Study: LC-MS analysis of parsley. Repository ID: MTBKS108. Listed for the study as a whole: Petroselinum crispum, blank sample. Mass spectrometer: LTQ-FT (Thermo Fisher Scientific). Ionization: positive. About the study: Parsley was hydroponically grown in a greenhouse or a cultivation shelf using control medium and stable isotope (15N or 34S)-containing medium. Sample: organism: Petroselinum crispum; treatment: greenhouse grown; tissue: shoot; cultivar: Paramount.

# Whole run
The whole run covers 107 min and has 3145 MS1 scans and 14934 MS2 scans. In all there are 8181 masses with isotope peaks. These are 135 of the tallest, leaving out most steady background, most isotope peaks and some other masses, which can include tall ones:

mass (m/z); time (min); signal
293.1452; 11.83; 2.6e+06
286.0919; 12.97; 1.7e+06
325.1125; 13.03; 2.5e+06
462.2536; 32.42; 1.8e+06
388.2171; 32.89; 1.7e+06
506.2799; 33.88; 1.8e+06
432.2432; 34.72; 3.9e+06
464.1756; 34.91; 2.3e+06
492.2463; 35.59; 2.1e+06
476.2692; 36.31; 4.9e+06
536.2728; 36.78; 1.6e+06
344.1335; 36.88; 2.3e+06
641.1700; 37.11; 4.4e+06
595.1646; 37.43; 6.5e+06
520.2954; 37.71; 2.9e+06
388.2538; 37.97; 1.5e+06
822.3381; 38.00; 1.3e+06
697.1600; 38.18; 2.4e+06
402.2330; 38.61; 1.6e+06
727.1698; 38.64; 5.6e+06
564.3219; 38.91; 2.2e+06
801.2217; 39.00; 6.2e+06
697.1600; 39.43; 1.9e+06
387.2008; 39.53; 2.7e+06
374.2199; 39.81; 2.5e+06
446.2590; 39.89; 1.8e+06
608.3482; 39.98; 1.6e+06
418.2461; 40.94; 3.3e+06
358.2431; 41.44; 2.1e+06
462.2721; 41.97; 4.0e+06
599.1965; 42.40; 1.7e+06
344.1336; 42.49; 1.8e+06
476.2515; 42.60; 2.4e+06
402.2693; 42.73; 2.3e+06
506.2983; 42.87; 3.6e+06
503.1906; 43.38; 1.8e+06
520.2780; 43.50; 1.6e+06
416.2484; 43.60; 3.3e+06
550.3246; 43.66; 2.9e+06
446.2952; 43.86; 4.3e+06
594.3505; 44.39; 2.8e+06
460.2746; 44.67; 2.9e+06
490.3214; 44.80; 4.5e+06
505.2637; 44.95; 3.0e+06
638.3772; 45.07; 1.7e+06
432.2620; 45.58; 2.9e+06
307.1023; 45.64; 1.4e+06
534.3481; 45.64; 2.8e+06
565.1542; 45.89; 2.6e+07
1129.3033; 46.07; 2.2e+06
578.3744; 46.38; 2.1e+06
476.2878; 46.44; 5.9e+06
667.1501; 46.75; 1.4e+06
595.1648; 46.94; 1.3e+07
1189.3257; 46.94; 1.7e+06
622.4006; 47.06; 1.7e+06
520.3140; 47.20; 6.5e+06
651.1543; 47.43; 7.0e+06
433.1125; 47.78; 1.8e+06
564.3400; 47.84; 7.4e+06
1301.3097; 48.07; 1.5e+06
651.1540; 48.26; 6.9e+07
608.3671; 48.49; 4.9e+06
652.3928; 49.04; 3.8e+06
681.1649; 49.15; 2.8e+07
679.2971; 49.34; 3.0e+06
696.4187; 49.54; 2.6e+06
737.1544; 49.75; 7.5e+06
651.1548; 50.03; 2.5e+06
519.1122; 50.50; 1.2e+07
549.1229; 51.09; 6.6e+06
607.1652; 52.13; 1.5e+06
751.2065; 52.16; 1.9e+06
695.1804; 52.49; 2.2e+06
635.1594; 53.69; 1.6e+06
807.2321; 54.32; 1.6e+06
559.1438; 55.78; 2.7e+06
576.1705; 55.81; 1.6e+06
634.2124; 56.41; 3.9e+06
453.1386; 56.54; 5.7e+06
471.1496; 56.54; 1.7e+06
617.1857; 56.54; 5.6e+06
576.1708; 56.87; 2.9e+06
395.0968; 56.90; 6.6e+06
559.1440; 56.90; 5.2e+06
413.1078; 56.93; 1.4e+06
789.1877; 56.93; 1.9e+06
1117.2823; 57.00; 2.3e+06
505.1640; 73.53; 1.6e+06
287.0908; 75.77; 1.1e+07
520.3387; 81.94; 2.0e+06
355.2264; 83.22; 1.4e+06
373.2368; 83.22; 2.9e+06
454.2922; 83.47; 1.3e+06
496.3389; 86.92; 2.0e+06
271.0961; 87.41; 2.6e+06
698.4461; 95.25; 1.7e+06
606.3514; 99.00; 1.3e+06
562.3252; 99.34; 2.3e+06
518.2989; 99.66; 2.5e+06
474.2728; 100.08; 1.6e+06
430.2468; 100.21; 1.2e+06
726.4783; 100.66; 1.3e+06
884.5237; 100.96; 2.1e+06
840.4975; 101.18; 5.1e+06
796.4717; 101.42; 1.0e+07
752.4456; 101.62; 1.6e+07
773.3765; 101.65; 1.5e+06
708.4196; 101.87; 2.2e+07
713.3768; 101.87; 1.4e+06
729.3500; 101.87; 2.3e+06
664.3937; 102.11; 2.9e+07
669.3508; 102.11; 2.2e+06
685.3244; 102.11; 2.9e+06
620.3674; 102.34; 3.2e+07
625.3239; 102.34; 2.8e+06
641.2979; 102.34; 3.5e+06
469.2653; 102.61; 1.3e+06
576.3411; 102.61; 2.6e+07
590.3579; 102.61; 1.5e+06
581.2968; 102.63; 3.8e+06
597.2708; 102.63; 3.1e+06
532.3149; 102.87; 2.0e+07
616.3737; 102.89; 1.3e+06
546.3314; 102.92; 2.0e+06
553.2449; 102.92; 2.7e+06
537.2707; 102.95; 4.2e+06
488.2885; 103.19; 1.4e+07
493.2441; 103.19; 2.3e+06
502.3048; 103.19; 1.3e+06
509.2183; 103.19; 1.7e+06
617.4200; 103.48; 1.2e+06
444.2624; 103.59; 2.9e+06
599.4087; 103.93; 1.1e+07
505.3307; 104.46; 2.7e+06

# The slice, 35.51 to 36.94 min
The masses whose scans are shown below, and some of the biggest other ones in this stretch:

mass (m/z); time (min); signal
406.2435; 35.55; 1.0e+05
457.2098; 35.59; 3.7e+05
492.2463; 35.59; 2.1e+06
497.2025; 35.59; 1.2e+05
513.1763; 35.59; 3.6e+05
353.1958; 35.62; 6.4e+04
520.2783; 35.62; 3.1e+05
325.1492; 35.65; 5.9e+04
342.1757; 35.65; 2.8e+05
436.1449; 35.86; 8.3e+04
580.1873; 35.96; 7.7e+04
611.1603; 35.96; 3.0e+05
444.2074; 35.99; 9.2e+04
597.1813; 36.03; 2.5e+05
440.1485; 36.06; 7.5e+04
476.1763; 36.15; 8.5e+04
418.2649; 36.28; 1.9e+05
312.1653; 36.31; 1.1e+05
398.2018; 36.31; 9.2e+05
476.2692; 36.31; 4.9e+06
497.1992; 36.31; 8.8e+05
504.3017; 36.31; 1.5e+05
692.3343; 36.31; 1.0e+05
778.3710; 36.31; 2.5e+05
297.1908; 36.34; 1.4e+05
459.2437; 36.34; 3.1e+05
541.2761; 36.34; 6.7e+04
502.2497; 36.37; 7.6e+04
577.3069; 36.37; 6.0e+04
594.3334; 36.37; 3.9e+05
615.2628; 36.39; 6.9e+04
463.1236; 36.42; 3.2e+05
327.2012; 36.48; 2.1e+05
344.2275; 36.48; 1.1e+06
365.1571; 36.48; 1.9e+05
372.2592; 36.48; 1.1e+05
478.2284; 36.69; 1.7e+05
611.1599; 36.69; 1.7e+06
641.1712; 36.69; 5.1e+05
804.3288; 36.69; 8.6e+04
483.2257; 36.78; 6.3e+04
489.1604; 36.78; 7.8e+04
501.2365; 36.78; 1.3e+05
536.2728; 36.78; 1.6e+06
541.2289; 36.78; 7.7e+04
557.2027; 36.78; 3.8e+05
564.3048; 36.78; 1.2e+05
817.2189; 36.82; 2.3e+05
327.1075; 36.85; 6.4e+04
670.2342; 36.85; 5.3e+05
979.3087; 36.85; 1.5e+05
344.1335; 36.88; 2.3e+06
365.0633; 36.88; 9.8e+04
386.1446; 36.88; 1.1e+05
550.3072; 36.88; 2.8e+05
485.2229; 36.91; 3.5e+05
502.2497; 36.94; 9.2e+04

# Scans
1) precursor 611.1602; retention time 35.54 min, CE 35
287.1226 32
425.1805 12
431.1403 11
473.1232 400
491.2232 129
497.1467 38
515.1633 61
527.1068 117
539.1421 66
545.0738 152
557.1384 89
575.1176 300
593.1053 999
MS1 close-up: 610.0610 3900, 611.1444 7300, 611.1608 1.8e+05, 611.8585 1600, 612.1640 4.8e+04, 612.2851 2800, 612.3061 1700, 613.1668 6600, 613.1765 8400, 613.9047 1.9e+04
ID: Tentative composition C27H31O16+. A better scan would help confirm this. Some main peaks are unassigned, so the spectrum may be mixed.

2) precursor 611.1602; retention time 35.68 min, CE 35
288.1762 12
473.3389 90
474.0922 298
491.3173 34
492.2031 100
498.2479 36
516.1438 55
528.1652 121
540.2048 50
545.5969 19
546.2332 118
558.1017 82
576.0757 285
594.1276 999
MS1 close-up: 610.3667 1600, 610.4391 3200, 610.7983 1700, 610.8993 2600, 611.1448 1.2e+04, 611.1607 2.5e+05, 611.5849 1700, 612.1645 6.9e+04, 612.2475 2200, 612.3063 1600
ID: Tentative composition C27H31O16+. A better scan would help confirm this.

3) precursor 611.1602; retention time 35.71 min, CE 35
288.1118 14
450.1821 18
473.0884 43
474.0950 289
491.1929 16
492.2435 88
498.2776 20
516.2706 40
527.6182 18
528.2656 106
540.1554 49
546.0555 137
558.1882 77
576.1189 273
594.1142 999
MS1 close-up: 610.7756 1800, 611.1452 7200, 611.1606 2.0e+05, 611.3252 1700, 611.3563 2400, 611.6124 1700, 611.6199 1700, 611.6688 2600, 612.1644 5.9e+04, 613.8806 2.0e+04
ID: Tentative composition C27H31O16+. A better scan would help confirm this. Some main peaks are unassigned, so the spectrum may be mixed.

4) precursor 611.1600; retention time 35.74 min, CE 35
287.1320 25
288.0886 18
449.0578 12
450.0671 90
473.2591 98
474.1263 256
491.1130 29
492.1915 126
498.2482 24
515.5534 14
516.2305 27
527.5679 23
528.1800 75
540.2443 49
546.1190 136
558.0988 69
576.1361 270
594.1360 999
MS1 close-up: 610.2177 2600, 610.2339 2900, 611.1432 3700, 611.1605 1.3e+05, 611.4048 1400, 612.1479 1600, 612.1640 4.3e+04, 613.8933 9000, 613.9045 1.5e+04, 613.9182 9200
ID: Tentative composition C27H31O16+. A better scan would help confirm this.

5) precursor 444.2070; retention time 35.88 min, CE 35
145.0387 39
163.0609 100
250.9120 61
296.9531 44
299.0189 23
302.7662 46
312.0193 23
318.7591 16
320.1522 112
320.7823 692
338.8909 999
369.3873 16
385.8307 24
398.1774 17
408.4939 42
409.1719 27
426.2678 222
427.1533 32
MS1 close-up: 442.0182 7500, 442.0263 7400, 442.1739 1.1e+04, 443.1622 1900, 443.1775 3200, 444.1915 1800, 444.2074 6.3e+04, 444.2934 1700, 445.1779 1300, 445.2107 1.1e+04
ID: Composition C17H34NO12+; not identified further. A better scan would help confirm this. Some main peaks are unassigned, so the spectrum may be mixed.

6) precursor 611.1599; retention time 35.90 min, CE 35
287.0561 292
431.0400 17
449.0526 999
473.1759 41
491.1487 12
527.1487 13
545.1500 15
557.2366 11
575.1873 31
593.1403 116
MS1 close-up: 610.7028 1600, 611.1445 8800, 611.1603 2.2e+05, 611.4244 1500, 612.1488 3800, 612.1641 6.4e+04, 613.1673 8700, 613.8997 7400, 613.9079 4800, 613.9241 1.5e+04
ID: Tentative composition C27H31O16+. A better scan would help confirm this.

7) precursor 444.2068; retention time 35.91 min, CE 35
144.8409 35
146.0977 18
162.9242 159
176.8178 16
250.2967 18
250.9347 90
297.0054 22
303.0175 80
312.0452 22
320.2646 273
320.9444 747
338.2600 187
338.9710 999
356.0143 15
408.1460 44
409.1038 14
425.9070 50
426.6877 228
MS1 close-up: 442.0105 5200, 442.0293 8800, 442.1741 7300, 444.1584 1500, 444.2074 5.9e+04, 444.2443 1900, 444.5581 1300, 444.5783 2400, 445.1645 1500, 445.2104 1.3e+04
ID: Composition C17H34NO12+; not identified further. A better scan would help confirm this. Some main peaks are unassigned, so the spectrum may be mixed.

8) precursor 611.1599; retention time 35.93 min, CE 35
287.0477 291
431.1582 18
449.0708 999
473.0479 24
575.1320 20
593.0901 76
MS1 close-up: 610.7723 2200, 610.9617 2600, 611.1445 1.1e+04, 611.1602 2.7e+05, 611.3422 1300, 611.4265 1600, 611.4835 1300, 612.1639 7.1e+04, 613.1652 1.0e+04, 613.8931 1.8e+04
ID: Tentative composition C27H31O16+. Estimated probability 0.78.
Fragment ions:
- 449.0708: C20H17O12+
Ranked candidates for C27H30O16 [M+H]+:
- Cyanidin-3,5-di-O-glucoside, [O-]c1cc(-c2[o+]c3cc(O)cc(OC4OC(CO)C(O)C(O)C4O)c3cc2OC2OC(CO)C(O)C(O)C2O)ccc1O 0.12
- not listed 0.88

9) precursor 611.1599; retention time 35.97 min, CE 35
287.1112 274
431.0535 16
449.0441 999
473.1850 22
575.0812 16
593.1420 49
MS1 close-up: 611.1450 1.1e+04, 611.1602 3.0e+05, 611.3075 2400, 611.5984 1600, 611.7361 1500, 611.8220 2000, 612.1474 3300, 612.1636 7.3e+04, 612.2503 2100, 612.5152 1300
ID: Tentative composition C27H31O16+. A better scan would help confirm this. Some main peaks are unassigned, so the spectrum may be mixed.

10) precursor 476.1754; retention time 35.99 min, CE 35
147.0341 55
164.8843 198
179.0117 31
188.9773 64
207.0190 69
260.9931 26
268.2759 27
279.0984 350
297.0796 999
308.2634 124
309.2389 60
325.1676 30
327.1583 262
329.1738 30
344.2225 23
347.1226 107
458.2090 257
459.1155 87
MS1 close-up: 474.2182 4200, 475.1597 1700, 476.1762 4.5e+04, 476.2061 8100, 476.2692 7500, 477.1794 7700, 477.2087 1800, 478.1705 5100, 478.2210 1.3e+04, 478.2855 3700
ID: Composition C20H30NO12+; not identified further. A better scan would help confirm this. Some main peaks are unassigned, so the spectrum may be mixed.

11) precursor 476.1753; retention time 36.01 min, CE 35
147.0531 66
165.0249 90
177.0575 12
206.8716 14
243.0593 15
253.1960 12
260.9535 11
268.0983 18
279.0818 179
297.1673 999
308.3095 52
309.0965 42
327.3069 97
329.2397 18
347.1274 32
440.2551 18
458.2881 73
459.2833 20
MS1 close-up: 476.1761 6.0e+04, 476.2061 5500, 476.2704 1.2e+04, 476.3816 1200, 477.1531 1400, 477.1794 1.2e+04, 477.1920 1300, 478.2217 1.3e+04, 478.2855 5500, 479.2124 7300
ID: Composition C20H30NO12+; not identified further. A better scan would help confirm this.

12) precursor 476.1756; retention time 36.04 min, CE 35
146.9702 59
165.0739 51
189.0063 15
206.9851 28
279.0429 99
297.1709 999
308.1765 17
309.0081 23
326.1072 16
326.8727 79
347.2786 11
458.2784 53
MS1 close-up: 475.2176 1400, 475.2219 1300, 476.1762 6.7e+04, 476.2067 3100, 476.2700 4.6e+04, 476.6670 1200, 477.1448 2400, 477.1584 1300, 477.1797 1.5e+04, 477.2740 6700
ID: C20H30NO12+; most likely C20H26O12 as [M+NH4]+. No structure assigned. A better scan would help confirm this. Estimated probability 0.91.
Fragment ions:
- 297.1709: C16H25O5+

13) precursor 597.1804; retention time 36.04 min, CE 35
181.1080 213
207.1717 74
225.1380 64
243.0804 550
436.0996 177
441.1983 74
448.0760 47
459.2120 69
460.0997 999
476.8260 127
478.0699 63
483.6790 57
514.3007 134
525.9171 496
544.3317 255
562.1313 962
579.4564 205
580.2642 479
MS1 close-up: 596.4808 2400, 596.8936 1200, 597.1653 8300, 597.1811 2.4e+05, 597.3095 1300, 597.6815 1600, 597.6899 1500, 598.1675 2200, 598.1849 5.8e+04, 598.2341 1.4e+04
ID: Tentative composition C27H33O15+.

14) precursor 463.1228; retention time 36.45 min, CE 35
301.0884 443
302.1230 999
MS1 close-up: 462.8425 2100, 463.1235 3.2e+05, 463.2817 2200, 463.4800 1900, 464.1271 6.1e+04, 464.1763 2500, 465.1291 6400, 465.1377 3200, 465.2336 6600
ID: Composition C22H23O11+; not identified further. A better scan would help confirm this. Some main peaks are unassigned, so the spectrum may be mixed.

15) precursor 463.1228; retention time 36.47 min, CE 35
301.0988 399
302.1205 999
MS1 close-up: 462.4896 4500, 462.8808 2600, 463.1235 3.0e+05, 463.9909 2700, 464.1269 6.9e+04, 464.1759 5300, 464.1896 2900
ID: Composition C22H23O11+; not identified further. A better scan would help confirm this. Some main peaks are unassigned, so the spectrum may be mixed.

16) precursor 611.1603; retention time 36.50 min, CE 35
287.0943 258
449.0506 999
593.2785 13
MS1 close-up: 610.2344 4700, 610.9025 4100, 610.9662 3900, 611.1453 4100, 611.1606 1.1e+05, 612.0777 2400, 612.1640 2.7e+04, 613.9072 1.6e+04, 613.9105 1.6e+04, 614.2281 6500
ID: Composition C27H31O16+; not identified further. A better scan would help confirm this. Some main peaks are unassigned, so the spectrum may be mixed.

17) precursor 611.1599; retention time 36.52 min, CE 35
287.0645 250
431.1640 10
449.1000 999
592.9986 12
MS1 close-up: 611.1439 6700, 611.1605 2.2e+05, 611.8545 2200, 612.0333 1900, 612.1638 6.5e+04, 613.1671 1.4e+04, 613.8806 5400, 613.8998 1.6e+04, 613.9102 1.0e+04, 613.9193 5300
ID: Composition C27H31O16+; not identified further. A better scan would help confirm this. Some main peaks are unassigned, so the spectrum may be mixed.

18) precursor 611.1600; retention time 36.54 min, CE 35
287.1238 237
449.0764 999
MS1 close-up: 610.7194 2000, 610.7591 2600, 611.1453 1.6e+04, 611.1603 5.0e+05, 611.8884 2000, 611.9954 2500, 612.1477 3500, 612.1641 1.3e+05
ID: Composition C27H31O16+; not identified further. A better scan would help confirm this. Some main peaks are unassigned, so the spectrum may be mixed.

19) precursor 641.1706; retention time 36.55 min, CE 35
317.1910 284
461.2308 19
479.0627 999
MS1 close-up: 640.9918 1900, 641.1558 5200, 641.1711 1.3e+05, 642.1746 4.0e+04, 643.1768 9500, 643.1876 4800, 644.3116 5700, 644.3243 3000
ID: Composition C28H33O17+; not identified further. A better scan would help confirm this.

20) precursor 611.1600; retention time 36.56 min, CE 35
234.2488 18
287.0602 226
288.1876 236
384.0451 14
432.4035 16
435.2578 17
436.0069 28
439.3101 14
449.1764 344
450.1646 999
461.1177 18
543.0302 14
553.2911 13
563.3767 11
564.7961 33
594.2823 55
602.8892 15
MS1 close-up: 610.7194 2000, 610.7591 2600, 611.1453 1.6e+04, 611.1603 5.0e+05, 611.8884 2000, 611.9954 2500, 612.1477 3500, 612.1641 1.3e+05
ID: Tentative composition C27H31O16+. A better scan would help confirm this.

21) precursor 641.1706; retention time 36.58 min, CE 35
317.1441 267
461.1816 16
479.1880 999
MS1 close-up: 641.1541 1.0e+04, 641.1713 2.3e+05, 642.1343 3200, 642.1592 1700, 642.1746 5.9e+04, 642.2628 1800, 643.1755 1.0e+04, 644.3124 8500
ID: Composition C28H33O17+; not identified further. A better scan would help confirm this.

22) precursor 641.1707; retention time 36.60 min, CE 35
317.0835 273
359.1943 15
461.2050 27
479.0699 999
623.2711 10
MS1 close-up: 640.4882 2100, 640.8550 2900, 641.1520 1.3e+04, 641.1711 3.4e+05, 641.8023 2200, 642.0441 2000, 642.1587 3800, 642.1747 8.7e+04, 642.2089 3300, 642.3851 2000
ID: Composition C28H33O17+; not identified further. A better scan would help confirm this.

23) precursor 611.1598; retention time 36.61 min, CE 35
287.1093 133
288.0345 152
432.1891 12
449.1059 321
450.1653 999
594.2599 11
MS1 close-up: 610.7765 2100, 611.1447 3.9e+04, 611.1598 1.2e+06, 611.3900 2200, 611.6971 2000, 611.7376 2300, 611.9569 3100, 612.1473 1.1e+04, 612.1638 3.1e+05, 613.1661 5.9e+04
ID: Composition C27H31O16+; not identified further. A better scan would help confirm this.

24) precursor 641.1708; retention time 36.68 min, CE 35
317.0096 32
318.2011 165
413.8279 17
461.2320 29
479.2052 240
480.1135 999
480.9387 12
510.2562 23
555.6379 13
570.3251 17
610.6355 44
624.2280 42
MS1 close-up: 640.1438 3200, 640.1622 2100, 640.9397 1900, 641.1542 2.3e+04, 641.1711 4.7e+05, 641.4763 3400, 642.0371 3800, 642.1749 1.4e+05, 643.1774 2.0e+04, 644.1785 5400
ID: Tentative composition C28H33O17+. A better scan would help confirm this.

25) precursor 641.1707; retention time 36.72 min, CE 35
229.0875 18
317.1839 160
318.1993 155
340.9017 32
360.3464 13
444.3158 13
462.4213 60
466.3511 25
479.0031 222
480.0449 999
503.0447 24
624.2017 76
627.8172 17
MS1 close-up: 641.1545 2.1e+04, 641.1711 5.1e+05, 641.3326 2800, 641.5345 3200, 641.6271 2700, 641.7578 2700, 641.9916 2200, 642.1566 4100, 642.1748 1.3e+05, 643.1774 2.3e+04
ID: Tentative composition C28H33O17+. A better scan would help confirm this. Some main peaks are unassigned, so the spectrum may be mixed.

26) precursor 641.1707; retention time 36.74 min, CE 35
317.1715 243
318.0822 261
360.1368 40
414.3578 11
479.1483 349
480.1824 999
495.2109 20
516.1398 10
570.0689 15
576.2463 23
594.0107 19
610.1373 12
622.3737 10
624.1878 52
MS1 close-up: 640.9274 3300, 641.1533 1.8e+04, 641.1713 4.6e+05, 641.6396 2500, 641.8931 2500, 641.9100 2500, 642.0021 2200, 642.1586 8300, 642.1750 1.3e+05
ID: Tentative composition C28H33O17+. A better scan would help confirm this.

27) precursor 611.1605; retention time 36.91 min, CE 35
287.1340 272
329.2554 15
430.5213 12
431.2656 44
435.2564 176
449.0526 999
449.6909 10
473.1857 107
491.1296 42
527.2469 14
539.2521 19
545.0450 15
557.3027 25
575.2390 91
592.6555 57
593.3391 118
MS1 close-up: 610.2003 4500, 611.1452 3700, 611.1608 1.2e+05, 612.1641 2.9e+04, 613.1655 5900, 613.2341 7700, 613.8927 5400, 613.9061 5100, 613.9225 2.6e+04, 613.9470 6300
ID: Tentative composition C27H31O16+. A better scan would help confirm this.

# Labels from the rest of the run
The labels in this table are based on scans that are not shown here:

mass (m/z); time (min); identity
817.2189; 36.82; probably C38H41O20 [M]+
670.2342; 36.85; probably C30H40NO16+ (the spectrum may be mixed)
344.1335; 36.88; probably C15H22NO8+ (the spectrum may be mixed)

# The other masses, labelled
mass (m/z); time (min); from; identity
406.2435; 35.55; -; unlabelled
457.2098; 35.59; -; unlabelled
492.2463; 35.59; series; probably a PEG-type polymer or detergent, one of a series with steps of C2H4O
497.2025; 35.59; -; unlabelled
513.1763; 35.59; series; probably a PEG-type polymer or detergent, one of a series with steps of C2H4O
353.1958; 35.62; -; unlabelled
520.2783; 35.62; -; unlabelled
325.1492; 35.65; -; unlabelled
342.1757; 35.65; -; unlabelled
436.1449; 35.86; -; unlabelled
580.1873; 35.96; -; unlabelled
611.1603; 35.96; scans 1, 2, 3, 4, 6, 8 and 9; tentatively C27H31O16+ (the spectrum may be mixed)
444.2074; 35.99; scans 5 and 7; probably C17H34NO12+ (the spectrum may be mixed)
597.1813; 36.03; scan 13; tentatively C27H33O15+
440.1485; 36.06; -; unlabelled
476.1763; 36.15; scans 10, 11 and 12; probably C20H26O12 [M+NH4]+
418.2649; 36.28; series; probably a PEG-type polymer or detergent, one of a series with steps of C2H4O
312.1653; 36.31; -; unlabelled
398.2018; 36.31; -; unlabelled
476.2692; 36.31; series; probably a PEG-type polymer or detergent, one of a series with steps of C2H4O
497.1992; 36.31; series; probably a PEG-type polymer or detergent, one of a series with steps of C2H4O
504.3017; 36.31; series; probably a PEG-type polymer or detergent, one of a series with steps of C2H4O
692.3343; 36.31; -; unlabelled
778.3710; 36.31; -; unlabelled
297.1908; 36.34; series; probably a PEG-type polymer or detergent, one of a series with steps of C2H4O
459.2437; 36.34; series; probably a PEG-type polymer or detergent, one of a series with steps of C2H4O
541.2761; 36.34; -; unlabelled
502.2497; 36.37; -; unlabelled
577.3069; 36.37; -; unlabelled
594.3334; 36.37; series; probably a PEG-type polymer or detergent, one of a series with steps of C2H4O
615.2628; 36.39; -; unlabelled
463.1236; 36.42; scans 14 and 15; probably C22H23O11+ (the spectrum may be mixed)
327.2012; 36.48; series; probably a PEG-type polymer or detergent, one of a series with steps of C2H4O
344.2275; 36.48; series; probably a PEG-type polymer or detergent, one of a series with steps of C2H4O
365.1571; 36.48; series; probably a PEG-type polymer or detergent, one of a series with steps of C2H4O
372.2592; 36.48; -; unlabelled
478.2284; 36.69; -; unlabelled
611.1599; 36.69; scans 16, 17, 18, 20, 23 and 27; probably C27H31O16+ (the spectrum may be mixed)
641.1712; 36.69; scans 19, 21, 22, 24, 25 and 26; probably C28H33O17+
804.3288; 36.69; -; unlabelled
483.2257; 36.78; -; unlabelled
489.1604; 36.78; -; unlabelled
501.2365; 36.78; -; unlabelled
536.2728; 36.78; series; probably a PEG-type polymer or detergent, one of a series with steps of C2H4O
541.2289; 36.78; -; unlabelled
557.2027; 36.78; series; probably a PEG-type polymer or detergent, one of a series with steps of C2H4O
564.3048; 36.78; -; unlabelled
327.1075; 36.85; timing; probably [M+H]+ of the molecule that gives 344.1335 (C15H18O8)
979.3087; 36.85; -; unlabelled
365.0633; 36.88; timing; probably [M+K]+ of the molecule that gives 344.1335 (C15H18O8)
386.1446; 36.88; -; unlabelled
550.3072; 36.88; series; probably a PEG-type polymer or detergent, one of a series with steps of C2H4O
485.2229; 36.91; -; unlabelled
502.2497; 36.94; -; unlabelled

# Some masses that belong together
- At 36.88 min, 3 masses probably come from one molecule, C15H18O8: 344.1335 [M+NH4]+, 327.1075 [M+H]+ and 365.0633 [M+K]+.